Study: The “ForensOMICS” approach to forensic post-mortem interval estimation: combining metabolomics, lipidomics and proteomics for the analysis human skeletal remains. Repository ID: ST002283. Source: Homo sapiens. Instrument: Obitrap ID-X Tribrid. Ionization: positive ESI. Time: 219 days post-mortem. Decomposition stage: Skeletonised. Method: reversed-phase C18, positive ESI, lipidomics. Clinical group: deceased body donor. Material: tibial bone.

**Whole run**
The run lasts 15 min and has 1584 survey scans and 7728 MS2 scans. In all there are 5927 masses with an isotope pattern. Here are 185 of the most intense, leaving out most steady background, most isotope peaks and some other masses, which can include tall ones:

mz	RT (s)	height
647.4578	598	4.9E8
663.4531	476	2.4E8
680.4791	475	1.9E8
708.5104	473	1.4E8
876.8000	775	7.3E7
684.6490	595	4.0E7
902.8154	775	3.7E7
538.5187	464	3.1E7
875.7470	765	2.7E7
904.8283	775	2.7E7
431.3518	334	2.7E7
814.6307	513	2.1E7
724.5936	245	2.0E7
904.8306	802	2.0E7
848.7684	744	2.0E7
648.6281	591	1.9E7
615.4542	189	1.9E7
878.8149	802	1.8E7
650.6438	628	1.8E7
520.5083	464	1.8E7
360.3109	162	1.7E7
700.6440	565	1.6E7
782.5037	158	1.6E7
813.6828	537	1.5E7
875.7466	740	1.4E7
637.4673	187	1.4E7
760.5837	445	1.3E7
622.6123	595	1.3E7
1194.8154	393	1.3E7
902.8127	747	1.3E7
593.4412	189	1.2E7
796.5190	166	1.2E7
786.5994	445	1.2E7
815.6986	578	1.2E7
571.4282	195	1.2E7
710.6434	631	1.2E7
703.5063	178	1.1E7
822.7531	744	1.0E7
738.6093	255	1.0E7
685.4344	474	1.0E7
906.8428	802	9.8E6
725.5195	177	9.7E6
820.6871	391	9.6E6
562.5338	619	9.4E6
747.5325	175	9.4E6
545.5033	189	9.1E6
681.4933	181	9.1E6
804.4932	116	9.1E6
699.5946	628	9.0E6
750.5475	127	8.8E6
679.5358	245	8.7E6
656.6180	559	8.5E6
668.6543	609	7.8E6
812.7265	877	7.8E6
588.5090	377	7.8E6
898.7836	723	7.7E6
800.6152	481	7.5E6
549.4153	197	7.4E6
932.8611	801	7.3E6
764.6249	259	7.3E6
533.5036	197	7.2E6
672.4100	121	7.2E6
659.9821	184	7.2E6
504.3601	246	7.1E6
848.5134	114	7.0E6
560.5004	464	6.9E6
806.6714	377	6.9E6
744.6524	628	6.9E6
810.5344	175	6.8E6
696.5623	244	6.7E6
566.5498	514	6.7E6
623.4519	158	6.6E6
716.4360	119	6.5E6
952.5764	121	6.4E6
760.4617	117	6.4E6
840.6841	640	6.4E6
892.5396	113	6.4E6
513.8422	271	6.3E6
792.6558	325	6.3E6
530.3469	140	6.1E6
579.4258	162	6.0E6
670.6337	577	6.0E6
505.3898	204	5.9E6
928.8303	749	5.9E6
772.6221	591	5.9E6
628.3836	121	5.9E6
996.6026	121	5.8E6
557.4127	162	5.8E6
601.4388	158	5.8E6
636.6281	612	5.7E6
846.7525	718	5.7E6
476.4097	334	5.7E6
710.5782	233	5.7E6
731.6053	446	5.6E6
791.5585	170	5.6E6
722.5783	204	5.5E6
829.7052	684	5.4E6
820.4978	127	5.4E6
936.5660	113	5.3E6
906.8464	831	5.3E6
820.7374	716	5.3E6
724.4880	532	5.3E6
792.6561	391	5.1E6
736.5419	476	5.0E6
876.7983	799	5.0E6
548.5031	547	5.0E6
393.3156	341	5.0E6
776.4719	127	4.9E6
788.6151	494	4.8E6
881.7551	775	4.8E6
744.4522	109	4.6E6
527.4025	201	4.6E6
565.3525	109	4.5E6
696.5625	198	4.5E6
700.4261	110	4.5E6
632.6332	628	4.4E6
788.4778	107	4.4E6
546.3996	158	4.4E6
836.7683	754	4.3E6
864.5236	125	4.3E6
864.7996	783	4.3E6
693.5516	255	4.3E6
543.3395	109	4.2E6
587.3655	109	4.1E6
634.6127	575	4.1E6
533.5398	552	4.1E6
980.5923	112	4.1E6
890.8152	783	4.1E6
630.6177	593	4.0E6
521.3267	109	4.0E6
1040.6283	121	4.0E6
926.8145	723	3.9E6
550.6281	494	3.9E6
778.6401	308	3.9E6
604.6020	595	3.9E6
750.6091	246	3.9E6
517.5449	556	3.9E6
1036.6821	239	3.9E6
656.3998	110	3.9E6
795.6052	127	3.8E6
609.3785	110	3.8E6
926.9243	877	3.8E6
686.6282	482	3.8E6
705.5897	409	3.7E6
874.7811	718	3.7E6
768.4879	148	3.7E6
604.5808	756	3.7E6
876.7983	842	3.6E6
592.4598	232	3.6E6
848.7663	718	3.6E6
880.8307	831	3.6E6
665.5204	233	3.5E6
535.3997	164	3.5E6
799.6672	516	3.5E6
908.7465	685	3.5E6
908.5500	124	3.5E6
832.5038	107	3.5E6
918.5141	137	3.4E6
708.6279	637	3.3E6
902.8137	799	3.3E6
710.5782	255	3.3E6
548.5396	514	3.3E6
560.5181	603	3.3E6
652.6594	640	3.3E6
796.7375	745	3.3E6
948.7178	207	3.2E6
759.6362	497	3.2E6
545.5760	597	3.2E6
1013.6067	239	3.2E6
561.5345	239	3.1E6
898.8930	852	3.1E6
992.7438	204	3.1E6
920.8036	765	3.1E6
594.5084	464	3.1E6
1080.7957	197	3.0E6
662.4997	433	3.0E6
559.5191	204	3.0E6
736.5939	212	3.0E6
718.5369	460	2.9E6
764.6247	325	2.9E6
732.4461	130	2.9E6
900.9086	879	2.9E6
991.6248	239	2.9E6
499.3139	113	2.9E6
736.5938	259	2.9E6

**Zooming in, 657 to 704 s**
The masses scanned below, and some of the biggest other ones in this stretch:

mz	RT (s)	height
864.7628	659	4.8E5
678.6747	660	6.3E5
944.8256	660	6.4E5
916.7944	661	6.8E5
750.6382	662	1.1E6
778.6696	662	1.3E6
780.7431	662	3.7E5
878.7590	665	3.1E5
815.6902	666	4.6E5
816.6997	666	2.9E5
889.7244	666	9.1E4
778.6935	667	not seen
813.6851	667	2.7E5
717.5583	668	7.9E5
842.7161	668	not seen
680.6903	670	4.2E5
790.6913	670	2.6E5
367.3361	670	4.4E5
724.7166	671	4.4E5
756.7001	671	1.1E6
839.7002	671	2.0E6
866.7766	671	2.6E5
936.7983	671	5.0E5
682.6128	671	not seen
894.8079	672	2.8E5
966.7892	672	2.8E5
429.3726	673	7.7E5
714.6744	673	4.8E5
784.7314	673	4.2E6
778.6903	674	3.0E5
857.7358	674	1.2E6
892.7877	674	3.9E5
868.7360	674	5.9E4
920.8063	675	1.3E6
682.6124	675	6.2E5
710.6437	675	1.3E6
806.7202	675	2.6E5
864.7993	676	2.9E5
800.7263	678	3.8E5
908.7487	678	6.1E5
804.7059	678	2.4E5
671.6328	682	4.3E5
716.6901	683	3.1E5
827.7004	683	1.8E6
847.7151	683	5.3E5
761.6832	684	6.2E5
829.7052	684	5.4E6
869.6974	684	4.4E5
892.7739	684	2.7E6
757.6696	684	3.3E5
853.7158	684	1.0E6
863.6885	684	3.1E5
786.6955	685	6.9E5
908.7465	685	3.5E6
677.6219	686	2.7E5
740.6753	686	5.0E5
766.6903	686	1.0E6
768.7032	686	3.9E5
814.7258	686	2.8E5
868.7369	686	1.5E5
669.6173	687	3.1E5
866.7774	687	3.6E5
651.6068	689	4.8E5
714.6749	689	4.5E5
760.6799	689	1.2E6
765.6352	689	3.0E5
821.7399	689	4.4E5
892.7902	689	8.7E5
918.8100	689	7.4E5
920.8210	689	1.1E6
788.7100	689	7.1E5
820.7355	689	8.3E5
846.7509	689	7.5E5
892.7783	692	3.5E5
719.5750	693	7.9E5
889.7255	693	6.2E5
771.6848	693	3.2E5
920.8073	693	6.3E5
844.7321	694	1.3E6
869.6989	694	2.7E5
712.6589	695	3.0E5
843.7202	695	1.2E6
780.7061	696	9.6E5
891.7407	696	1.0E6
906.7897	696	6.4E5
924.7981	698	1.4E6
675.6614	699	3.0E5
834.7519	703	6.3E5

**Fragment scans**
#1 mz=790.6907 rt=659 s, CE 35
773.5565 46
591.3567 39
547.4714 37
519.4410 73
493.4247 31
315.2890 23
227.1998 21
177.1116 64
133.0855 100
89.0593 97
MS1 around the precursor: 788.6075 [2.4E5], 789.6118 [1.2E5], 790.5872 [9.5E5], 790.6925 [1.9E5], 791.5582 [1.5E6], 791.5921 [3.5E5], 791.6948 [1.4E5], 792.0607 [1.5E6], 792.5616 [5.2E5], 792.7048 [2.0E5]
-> Best ion formula, uncertain: C49H92NO6+.
Annotated peaks: m/z 547.4714 C35H63O4+ | m/z 519.4410 C33H59O4+ | m/z 493.4247 C31H57O4+ | m/z 315.2890 C19H39O3+ | m/z 227.1998 C14H27O2+

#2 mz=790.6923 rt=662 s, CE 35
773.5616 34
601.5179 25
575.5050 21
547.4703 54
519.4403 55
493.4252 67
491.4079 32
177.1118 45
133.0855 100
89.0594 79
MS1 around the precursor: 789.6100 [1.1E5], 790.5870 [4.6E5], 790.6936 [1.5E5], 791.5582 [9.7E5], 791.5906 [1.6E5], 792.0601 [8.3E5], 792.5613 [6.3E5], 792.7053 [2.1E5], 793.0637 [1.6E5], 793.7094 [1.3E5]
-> Best ion formula, uncertain: C49H92NO6+.
Annotated peaks: m/z 601.5179 C39H69O4+ | m/z 547.4703 C35H63O4+ | m/z 519.4403 C33H59O4+ | m/z 493.4252 C31H57O4+ | m/z 491.4079 C31H55O4+

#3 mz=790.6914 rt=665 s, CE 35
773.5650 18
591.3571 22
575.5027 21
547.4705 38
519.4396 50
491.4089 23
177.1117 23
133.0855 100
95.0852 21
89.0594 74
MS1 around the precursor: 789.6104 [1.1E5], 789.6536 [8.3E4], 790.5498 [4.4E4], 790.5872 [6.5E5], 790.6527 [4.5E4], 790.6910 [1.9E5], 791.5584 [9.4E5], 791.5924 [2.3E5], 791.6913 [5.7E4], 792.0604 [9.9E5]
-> Best ion formula, uncertain: C49H92NO6+.
Annotated peaks: m/z 575.5027 C37H67O4+ | m/z 547.4705 C35H63O4+ | m/z 519.4396 C33H59O4+ | m/z 491.4089 C31H55O4+ | m/z 95.0852 C7H11+

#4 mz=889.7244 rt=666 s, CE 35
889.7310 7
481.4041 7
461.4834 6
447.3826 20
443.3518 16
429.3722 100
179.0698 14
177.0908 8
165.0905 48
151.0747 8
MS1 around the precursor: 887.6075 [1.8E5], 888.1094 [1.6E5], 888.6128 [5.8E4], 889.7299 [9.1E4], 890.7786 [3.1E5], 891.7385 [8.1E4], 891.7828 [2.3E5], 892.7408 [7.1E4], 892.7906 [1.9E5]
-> Best ion formula, uncertain: C58H97O6+. Confidence 0.66.
Annotated peaks: m/z 889.7310 precursor | m/z 481.4041 C33H53O2+ | m/z 447.3826 C29H51O3+ | m/z 443.3518 C29H47O3+ | m/z 429.3722 C29H49O2+ | m/z 179.0698 C10H11O3+ | m/z 177.0908 C11H13O2+ | m/z 165.0905 C10H13O2+ | m/z 151.0747 C9H11O2+

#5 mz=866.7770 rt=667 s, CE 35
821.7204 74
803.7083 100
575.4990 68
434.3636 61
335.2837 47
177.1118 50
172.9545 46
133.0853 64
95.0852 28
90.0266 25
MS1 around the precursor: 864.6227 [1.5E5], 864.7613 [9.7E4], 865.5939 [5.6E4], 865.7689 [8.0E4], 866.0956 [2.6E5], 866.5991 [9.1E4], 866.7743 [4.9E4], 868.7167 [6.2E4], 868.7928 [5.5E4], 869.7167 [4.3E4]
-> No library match. No confident formula. Neutral losses: C2H7N to 821.7204. Fragments with one fitting formula: 95.0852 C7H11+. The spectrum may be mixed.

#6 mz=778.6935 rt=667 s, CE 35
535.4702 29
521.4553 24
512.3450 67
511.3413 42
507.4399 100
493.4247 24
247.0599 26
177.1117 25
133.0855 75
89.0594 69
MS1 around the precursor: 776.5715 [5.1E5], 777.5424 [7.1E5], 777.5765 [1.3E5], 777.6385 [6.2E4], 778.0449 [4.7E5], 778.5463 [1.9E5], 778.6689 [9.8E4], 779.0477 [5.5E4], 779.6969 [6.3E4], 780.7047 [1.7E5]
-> Lipid: TG 45:2 (C48H88O6, [M+NH4]+).
Annotated peaks: m/z 535.4702 C34H63O4+ | m/z 521.4553 C33H61O4+ | m/z 507.4399 C32H59O4+ | m/z 493.4247 C31H57O4+

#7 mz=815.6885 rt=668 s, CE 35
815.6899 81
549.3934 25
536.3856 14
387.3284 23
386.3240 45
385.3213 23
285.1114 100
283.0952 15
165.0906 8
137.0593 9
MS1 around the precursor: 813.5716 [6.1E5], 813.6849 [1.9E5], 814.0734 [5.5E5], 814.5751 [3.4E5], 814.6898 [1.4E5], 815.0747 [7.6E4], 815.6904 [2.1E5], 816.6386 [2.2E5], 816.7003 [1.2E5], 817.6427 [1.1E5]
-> Ion formula C50H96KO5+; adduct and structure open. This ion alone may not settle the call.

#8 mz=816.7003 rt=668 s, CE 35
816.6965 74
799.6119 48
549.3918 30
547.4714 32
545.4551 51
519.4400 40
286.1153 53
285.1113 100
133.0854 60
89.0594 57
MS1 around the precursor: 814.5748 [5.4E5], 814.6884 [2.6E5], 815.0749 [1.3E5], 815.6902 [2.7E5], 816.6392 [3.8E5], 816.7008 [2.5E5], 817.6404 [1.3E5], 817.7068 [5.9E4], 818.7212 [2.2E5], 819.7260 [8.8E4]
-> Best ion formula, uncertain: C47H96N2O6P+. What was isolated is the M+1 isotope of that ion. The spectrum may be mixed.

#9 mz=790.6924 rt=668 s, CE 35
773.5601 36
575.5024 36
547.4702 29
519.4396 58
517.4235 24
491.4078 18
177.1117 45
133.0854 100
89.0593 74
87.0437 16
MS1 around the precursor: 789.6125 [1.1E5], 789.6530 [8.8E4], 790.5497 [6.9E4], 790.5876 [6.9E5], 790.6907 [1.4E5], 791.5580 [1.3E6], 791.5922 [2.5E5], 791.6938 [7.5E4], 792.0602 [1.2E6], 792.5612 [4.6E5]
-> Best ion formula, uncertain: C49H92NO6+.
Annotated peaks: m/z 575.5024 C37H67O4+ | m/z 547.4702 C35H63O4+ | m/z 519.4396 C33H59O4+ | m/z 517.4235 C33H57O4+ | m/z 491.4078 C31H55O4+ | m/z 87.0437 C4H7O2+

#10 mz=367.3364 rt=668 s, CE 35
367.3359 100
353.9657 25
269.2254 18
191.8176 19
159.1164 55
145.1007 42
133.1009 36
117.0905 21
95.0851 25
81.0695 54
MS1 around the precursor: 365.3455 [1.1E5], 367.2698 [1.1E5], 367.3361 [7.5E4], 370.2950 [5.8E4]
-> Ion formula C27H43+; adduct and structure open. A better scan would help confirm this. Confidence 0.91. The spectrum may be mixed.
Annotated peaks: m/z 367.3359 precursor | m/z 269.2254 C20H29+ loss of C7H14 | m/z 159.1164 C12H15+ | m/z 145.1007 C11H13+ | m/z 95.0851 C7H11+ | m/z 81.0695 C6H9+
Structure candidates for C27H46O2 [M+H-2H2O]+, most likely first: 22R-hydroxycholesterol (LMST01010086), CC(C)CCC(O)C(C)C1CCC2C3CC=C4CC(O)CCC4(C)C3CCC12C 0.18 | 4beta-hydroxy-cholesterol (LMST01010014), CC(C)CCCC(C)C1CCC2C3CC=C4C(O)C(O)CCC4(C)C3CCC12C 0.11 | cholest-5-ene-3beta,24-diol, CC(C)C(O)CCC(C)C1CCC2C3CC=C4CC(O)CCC4(C)C3CCC12C 0.11 | 25-Hydroxycholesterol, CC(CCCC(C)(C)O)C1CCC2C3CC=C4CC(O)CCC4(C)C3CCC12C 0.08 | 7alpha-Hydroxycholesterol, CC(C)CCCC(C)C1CCC2C3C(O)C=C4CC(O)CCC4(C)C3CCC12C 0.05 | something else 0.47

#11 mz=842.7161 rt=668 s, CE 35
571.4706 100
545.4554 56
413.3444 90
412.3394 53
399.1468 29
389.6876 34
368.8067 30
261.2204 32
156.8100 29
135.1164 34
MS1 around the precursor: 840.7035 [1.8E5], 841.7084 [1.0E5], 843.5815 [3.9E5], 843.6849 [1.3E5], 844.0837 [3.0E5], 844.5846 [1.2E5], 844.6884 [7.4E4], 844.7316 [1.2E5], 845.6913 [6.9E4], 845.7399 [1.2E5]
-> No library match. No confident formula. Fragments with one fitting formula: 135.1164 C10H15+.

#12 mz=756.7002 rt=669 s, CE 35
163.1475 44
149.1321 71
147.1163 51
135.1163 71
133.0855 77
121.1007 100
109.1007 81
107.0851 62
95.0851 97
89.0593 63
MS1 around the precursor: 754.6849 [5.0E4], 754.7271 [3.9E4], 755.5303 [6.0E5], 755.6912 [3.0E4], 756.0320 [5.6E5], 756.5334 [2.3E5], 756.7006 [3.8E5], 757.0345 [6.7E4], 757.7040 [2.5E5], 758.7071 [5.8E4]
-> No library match. No confident formula. Fragments with one fitting formula: 163.1475 C12H19+, 149.1321 C11H17+, 147.1163 C11H15+, 135.1163 C10H15+, 121.1007 C9H13+, 109.1007 C8H13+, 107.0851 C8H11+, 95.0851 C7H11+, 89.0593 C4H9O2+. Possible markers: 89.0593 (polyethylene glycol unit).

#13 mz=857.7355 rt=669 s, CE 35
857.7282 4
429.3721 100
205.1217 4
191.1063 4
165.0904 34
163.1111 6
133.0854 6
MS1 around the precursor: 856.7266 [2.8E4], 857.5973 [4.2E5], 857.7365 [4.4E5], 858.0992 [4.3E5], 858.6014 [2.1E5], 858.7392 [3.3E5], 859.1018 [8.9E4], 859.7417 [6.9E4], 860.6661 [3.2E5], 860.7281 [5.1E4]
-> The ion at 429.3721 would be the monomer if this is a proton-bound dimer. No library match. No confident formula. Fragments with one fitting formula: 163.1111 C11H15O+. The spectrum may be mixed.

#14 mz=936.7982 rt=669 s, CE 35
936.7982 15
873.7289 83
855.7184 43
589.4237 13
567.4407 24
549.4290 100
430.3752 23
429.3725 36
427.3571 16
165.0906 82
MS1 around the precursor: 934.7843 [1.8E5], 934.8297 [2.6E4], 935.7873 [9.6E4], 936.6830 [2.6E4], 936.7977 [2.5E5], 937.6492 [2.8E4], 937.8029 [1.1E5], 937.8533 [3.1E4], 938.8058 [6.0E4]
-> Best ion formula, uncertain: C60H106NO6+. Confidence 0.69.
Annotated peaks: m/z 936.7982 precursor | m/z 873.7289 C58H97O5+ | m/z 855.7184 C58H95O4+ | m/z 567.4407 C37H59O4+ | m/z 549.4290 C37H57O3+ | m/z 429.3725 C29H49O2+ | m/z 427.3571 C29H47O2+ | m/z 165.0906 C10H13O2+

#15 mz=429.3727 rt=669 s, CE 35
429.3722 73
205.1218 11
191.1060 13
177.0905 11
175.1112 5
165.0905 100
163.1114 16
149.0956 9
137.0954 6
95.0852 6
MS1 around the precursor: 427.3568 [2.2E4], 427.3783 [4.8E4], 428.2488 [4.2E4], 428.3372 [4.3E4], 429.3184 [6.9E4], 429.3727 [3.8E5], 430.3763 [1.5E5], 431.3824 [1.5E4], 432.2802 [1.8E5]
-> Ion formula C29H49O2+; adduct and structure open. Confidence 0.99. Class: Prenol lipids.
Annotated peaks: m/z 429.3722 precursor | m/z 205.1218 C13H17O2+ | m/z 191.1060 C12H15O2+ | m/z 177.0905 C11H13O2+ | m/z 175.1112 C12H15O+ | m/z 165.0905 C10H13O2+ | m/z 163.1114 C11H15O+ | m/z 149.0956 C10H13O+ | m/z 137.0954 C9H13O+ | m/z 95.0852 C7H11+
Structure candidates, most likely first: Cc1c(C)c2c(c(C)c1O)C=CC(C)(CCCC(C)CCCC(C)CCCC(C)C)O2 as [M+H]+ 0.12 | Tocopherylquinone, CC1=C(C)C(=O)C(CCC(C)(O)CCCC(C)CCCC(C)CCCC(C)C)=C(C)C1=O as [M+H-H2O]+ 0.09 | Cc1c(C)c2c(c(C)c1O)CCC(C)(CCCC(C)CCCC(C)CCCC(C)(C)O)O2 as [M+H-H2O]+ 0.04 | 13-hydroxy-alpha-tocopherol, Cc1c(C)c2c(c(C)c1O)CCC(C)(CCCC(C)CCCC(C)CCCC(C)CO)O2 as [M+H-H2O]+ 0.03 | something else 0.72

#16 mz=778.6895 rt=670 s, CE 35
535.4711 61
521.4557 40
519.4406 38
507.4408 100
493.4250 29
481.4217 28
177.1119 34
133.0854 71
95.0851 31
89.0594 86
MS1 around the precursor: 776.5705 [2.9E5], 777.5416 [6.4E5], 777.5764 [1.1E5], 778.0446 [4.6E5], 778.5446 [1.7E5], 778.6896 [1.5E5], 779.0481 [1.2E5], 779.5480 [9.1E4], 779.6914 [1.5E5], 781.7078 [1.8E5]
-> Ion C48H92NO6+, likely [M+NH4]+ of C48H88O6; structure open. Confidence 0.93. Class: Glycerolipids.
Annotated peaks: m/z 535.4711 C34H63O4+ | m/z 521.4557 C33H61O4+ | m/z 519.4406 C33H59O4+ | m/z 507.4408 C32H59O4+ | m/z 493.4250 C31H57O4+ | m/z 95.0851 C7H11+

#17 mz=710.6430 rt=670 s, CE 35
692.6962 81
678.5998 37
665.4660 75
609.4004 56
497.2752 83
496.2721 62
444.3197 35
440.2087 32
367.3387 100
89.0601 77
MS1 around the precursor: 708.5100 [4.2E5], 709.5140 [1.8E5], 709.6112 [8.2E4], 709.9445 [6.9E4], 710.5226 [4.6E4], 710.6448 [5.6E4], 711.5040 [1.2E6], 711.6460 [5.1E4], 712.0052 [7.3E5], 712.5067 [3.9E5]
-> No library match. No confident formula. Fragments with one fitting formula: 89.0601 C4H9O2+. Possible markers: 89.0601 (polyethylene glycol unit).

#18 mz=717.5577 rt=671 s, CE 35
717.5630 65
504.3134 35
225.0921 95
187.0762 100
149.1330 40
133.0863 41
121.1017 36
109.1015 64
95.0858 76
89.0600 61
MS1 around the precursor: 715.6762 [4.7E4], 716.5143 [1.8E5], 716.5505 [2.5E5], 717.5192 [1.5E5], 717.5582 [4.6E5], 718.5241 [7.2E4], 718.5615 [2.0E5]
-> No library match. No confident formula. Fragments with one fitting formula: 95.0858 C7H11+, 89.0600 C4H9O2+. Possible markers: 89.0600 (polyethylene glycol unit).

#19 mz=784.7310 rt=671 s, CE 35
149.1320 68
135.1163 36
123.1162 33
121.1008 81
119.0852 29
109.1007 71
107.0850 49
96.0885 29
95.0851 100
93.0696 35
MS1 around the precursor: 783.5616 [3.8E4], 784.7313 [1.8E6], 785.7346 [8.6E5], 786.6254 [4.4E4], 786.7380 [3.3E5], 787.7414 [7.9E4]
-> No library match. No confident formula. Fragments with one fitting formula: 149.1320 C11H17+, 135.1163 C10H15+, 123.1162 C9H15+, 121.1008 C9H13+, 119.0852 C9H11+, 109.1007 C8H13+, 107.0850 C8H11+, 95.0851 C7H11+, 93.0696 C7H9+.

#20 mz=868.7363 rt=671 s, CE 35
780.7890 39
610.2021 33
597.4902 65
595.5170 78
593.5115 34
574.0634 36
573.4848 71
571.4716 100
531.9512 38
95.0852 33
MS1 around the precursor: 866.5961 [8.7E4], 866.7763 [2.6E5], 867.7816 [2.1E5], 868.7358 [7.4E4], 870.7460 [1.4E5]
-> Ion formula C55H98NO6+; adduct and structure open.

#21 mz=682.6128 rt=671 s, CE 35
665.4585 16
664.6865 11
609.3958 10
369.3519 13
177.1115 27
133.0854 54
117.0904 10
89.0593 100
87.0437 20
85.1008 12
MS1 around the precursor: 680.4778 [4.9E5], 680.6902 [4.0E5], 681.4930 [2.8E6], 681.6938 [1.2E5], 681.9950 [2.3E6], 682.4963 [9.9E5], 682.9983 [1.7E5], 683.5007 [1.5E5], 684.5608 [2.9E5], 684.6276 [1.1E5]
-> Tentatively the lipid CE 18:2;O (C45H76O3, [M+NH4]+). A better scan would help confirm this. Confidence 0.68.
Annotated peaks: m/z 369.3519 C27H45+ | m/z 117.0904 C6H13O2+ | m/z 87.0437 C4H7O2+ | m/z 85.1008 C6H13+

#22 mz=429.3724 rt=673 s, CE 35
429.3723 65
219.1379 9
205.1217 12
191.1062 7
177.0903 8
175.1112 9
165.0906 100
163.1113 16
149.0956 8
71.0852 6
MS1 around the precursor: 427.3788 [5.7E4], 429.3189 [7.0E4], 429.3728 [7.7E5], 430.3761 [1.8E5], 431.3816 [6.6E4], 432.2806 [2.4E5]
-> Ion formula C29H49O2+; adduct and structure open. Confidence 0.98. Class: Prenol lipids.
Annotated peaks: m/z 429.3723 precursor | m/z 219.1379 C14H19O2+ | m/z 205.1217 C13H17O2+ | m/z 191.1062 C12H15O2+ | m/z 177.0903 C11H13O2+ | m/z 175.1112 C12H15O+ | m/z 165.0906 C10H13O2+ | m/z 163.1113 C11H15O+ | m/z 149.0956 C10H13O+ | m/z 71.0852 C5H11+

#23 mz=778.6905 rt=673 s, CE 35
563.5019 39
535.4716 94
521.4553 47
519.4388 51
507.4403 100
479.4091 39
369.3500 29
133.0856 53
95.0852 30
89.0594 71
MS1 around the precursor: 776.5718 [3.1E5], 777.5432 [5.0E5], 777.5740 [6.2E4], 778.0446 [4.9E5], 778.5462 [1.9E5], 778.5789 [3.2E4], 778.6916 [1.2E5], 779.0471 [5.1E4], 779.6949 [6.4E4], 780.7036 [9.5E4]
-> Ion C48H92NO6+, likely [M+NH4]+ of C48H88O6; structure open. Confidence 0.94. Class: Glycerolipids.
Annotated peaks: m/z 563.5019 C36H67O4+ | m/z 535.4716 C34H63O4+ | m/z 521.4553 C33H61O4+ | m/z 519.4388 C33H59O4+ | m/z 507.4403 C32H59O4+ | m/z 479.4091 C30H55O4+ | m/z 369.3500 C27H45+ | m/z 95.0852 C7H11+

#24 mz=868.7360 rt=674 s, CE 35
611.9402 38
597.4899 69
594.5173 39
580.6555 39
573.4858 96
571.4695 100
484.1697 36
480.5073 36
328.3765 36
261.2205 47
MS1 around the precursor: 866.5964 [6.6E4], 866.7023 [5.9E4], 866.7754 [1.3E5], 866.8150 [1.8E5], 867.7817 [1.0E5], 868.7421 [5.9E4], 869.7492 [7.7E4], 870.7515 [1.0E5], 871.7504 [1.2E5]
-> Ion formula C55H98NO6+; adduct and structure open.

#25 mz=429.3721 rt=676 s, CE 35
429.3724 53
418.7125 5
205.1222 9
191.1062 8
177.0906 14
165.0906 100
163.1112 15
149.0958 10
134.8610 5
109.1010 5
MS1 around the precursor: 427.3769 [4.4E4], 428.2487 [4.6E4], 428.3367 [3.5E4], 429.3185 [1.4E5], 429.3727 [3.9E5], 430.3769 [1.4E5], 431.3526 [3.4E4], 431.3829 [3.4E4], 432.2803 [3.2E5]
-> Ion formula C29H49O2+; adduct and structure open. Confidence 0.98. Class: Prenol lipids.
Annotated peaks: m/z 429.3724 precursor | m/z 205.1222 C13H17O2+ | m/z 191.1062 C12H15O2+ | m/z 177.0906 C11H13O2+ | m/z 165.0906 C10H13O2+ | m/z 163.1112 C11H15O+ | m/z 149.0958 C10H13O+ | m/z 109.1010 C8H13+

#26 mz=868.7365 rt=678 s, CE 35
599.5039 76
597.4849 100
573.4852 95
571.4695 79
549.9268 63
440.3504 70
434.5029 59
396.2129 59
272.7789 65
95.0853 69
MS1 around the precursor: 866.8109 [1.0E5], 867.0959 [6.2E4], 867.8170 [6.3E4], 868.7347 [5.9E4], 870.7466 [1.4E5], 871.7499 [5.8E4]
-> Ion formula C55H98NO6+; adduct and structure open. Confidence 1.00. Class: Glycerolipids.
Annotated peaks: m/z 599.5039 C39H67O4+ | m/z 597.4849 C39H65O4+ | m/z 573.4852 C37H65O4+ | m/z 571.4695 C37H63O4+ | m/z 440.3504 C29H46NO2+ | m/z 95.0853 C7H11+

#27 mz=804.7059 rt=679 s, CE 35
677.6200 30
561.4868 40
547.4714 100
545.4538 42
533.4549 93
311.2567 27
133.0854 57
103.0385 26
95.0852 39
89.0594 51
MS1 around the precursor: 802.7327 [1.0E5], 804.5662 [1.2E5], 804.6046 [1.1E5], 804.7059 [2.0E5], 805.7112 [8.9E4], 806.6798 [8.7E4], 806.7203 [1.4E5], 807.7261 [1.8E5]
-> Ion C50H94NO6+, likely [M+NH4]+ of C50H90O6; structure open. Confidence 1.00. Class: Glycerolipids.
Annotated peaks: m/z 677.6200 C47H81O2+ | m/z 561.4868 C36H65O4+ | m/z 547.4714 C35H63O4+ | m/z 545.4538 C35H61O4+ | m/z 533.4549 C34H61O4+ | m/z 311.2567 C19H35O3+ | m/z 103.0385 C4H7O3+ | m/z 95.0852 C7H11+

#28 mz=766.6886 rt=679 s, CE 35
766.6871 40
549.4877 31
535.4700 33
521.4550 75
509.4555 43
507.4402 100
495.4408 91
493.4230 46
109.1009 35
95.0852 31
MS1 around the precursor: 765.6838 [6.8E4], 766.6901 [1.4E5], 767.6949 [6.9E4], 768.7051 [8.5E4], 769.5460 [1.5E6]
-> Level 3: TG 44:1 | C47H88O6 | [M+NH4]+.
Annotated peaks: m/z 766.6871 precursor | m/z 549.4877 C35H65O4+ | m/z 535.4700 C34H63O4+ | m/z 521.4550 C33H61O4+ | m/z 509.4555 C32H61O4+ | m/z 507.4402 C32H59O4+ | m/z 495.4408 C31H59O4+ | m/z 493.4230 C31H57O4+ | m/z 109.1009 C8H13+ | m/z 95.0852 C7H11+

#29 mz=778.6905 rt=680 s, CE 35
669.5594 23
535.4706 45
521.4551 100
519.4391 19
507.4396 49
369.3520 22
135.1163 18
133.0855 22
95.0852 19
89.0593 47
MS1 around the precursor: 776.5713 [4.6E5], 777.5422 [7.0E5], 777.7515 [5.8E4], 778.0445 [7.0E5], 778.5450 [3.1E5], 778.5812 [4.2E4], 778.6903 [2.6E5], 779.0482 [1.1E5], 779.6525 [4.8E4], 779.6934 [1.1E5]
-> Ion C48H92NO6+, likely [M+NH4]+ of C48H88O6; structure open. Confidence 0.93. Class: Glycerolipids.
Annotated peaks: m/z 535.4706 C34H63O4+ | m/z 521.4551 C33H61O4+ | m/z 519.4391 C33H59O4+ | m/z 507.4396 C32H59O4+ | m/z 135.1163 C10H15+ | m/z 95.0852 C7H11+

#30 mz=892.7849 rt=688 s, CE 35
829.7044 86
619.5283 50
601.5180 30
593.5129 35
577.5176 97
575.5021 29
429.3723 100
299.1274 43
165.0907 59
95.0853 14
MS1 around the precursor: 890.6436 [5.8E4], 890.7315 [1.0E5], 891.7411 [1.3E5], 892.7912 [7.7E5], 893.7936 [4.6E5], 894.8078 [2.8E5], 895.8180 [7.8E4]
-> Best ion formula, uncertain: C55H104NO7+.

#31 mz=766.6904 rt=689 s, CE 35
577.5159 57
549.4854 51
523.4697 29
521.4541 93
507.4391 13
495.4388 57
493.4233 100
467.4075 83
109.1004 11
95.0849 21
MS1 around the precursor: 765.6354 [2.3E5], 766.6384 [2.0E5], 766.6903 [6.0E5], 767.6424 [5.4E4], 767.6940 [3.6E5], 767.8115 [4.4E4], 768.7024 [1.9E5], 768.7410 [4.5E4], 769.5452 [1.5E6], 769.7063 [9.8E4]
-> triacylglycerol; TG 44:1; C47H88O6; [M+NH4]+. Only the total of carbons and double bonds is known.
Annotated peaks: m/z 577.5159 C37H69O4+ | m/z 549.4854 C35H65O4+ | m/z 523.4697 C33H63O4+ | m/z 521.4541 C33H61O4+ | m/z 507.4391 C32H59O4+ | m/z 495.4388 C31H59O4+ | m/z 493.4233 C31H57O4+ | m/z 467.4075 C29H55O4+ | m/z 109.1004 C8H13+ | m/z 95.0849 C7H11+

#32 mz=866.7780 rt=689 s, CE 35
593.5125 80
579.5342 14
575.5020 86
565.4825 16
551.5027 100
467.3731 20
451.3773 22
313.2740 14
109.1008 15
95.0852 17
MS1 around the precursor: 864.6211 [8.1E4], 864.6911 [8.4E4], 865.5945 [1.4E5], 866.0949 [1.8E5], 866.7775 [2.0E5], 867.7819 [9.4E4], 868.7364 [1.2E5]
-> Best ion formula, uncertain: C53H104NO7+.
Annotated peaks: m/z 593.5125 C37H69O5+ | m/z 579.5342 C37H71O4+ | m/z 565.4825 C35H65O5+ | m/z 551.5027 C35H67O4+ | m/z 467.3731 C28H51O5+ | m/z 451.3773 C28H51O4+ | m/z 313.2740 C19H37O3+ | m/z 109.1008 C8H13+ | m/z 95.0852 C7H11+

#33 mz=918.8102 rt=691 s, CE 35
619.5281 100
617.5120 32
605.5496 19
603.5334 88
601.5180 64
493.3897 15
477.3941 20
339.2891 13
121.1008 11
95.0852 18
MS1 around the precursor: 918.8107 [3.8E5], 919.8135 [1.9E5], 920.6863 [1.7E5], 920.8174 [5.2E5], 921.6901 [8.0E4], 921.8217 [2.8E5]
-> Ion C57H108NO7+, likely [M+NH4]+ of C57H104O7; structure open. Confidence 0.96. Class: Glycerolipids.
Annotated peaks: m/z 619.5281 C39H71O5+ | m/z 617.5120 C39H69O5+ | m/z 605.5496 C39H73O4+ | m/z 603.5334 C39H71O4+ | m/z 601.5180 C39H69O4+ | m/z 493.3897 C33H51NO2+• | m/z 477.3941 C30H53O4+ | m/z 339.2891 C21H39O3+ | m/z 121.1008 C9H13+ | m/z 95.0852 C7H11+

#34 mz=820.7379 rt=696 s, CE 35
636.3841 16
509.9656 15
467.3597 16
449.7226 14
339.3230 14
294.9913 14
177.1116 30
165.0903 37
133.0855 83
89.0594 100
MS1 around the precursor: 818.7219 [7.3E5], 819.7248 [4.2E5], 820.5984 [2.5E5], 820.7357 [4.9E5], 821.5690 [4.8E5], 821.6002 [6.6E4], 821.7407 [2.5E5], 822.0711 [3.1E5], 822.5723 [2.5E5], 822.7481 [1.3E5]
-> Best ion formula, uncertain: C51H98NO6+.
Annotated peaks: m/z 467.3597 C27H49NO5+• | m/z 165.0903 C10H13O2+

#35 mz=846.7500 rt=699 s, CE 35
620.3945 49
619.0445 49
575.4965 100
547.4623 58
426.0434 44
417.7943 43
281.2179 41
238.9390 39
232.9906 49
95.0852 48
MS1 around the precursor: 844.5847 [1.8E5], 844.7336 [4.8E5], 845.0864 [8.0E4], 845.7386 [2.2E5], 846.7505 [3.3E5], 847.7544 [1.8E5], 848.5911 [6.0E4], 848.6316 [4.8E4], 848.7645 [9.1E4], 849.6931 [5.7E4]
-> Best ion formula, uncertain: C53H100NO6+. A better scan would help confirm this. Much of the strong signal is not assigned to this ion.

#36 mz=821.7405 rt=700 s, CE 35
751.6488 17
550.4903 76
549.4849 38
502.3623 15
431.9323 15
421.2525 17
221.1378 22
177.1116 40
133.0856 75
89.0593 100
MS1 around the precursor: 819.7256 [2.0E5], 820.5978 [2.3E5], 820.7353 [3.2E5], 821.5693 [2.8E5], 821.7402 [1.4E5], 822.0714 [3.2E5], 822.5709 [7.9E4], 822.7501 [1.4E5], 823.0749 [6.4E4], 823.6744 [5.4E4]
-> Best ion formula, uncertain: C51H98NO6+. The spectrum may be mixed.

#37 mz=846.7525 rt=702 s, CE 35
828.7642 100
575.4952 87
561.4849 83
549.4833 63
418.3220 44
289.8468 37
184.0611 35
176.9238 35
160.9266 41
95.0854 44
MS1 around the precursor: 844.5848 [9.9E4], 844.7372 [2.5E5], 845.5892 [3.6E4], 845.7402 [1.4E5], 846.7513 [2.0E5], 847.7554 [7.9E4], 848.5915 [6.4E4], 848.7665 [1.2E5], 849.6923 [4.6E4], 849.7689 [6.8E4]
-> Best ion formula, uncertain: C53H100NO6+.

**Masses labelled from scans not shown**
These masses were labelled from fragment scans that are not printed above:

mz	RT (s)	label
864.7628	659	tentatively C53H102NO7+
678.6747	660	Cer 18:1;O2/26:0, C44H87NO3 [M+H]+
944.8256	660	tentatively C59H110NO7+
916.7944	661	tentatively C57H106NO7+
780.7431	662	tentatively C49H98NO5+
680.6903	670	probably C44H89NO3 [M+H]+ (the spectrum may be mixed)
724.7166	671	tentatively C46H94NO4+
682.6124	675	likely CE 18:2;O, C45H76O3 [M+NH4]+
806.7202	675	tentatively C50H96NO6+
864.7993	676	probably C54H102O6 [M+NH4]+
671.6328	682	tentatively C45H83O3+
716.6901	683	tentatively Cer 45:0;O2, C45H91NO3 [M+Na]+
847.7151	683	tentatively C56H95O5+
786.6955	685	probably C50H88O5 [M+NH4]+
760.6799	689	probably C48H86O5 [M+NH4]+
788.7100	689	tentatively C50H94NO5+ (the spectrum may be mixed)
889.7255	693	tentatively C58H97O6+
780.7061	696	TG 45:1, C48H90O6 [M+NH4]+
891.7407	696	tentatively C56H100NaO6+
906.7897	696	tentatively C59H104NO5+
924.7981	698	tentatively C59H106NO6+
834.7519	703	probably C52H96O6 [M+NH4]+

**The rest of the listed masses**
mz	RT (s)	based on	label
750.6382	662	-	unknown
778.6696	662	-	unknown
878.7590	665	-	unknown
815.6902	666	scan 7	probably C50H96KO5+
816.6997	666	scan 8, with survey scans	probably an isotope peak of 815.6902
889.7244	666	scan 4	tentatively C58H97O6+
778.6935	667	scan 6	TG 45:2, C48H88O6 [M+NH4]+ (not in the survey scan, so doubtful)
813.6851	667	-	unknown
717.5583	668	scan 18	unknown
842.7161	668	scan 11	unknown
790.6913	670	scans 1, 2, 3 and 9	tentatively C49H92NO6+
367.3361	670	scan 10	probably C27H43+ (the spectrum may be mixed)
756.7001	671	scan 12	unknown
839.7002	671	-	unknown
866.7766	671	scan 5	unknown
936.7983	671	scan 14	tentatively C60H106NO6+
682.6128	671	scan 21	tentatively CE 18:2;O, C45H76O3 [M+NH4]+ (not in the survey scan, so doubtful)
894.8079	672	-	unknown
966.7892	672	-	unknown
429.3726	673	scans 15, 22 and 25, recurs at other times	C29H49O2+ (perhaps background, or a peak's tail)
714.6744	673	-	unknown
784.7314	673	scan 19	unknown
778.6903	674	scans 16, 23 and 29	probably C48H88O6 [M+NH4]+
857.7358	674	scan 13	unknown
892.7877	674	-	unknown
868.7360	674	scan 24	probably C55H98NO6+
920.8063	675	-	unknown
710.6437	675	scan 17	unknown
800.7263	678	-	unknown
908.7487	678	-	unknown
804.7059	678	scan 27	probably C50H90O6 [M+NH4]+
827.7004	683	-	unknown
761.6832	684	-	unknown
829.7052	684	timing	probably [M+H-H2O]+ of the molecule that gives 847.7151 (tentatively C56H94O5)
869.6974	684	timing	probably [M+Na]+ of the molecule that gives 847.7151 (tentatively C56H94O5)
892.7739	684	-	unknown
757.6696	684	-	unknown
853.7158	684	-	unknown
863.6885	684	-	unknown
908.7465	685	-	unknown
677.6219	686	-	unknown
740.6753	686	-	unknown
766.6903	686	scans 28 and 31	TG 44:1, C47H88O6 [M+NH4]+
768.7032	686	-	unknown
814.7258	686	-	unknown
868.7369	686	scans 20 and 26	probably C55H98NO6+
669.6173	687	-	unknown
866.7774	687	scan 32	tentatively C53H104NO7+
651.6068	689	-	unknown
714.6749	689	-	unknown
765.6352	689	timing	probably [M+Na]+ of the molecule that gives 760.6799 (C48H86O5)
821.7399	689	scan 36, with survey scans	probably an isotope peak of 820.7355
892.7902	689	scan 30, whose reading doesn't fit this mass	unknown
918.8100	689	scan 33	probably C57H104O7 [M+NH4]+
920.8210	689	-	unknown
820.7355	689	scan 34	tentatively C51H98NO6+
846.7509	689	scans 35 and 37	tentatively C53H100NO6+ (the spectrum may be mixed)
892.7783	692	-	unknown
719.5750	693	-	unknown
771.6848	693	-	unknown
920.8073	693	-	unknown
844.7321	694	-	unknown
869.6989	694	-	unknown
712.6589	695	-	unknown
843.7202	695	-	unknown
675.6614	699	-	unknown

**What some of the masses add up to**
- At 683 s, 3 masses probably come from one molecule, C56H94O5: 847.7151 [M+H]+, 869.6974 [M+Na]+ and 829.7052 [M+H-H2O]+.
- At 689 s, 2 masses probably come from one molecule, C48H86O5: 760.6799 [M+NH4]+ and 765.6352 [M+Na]+.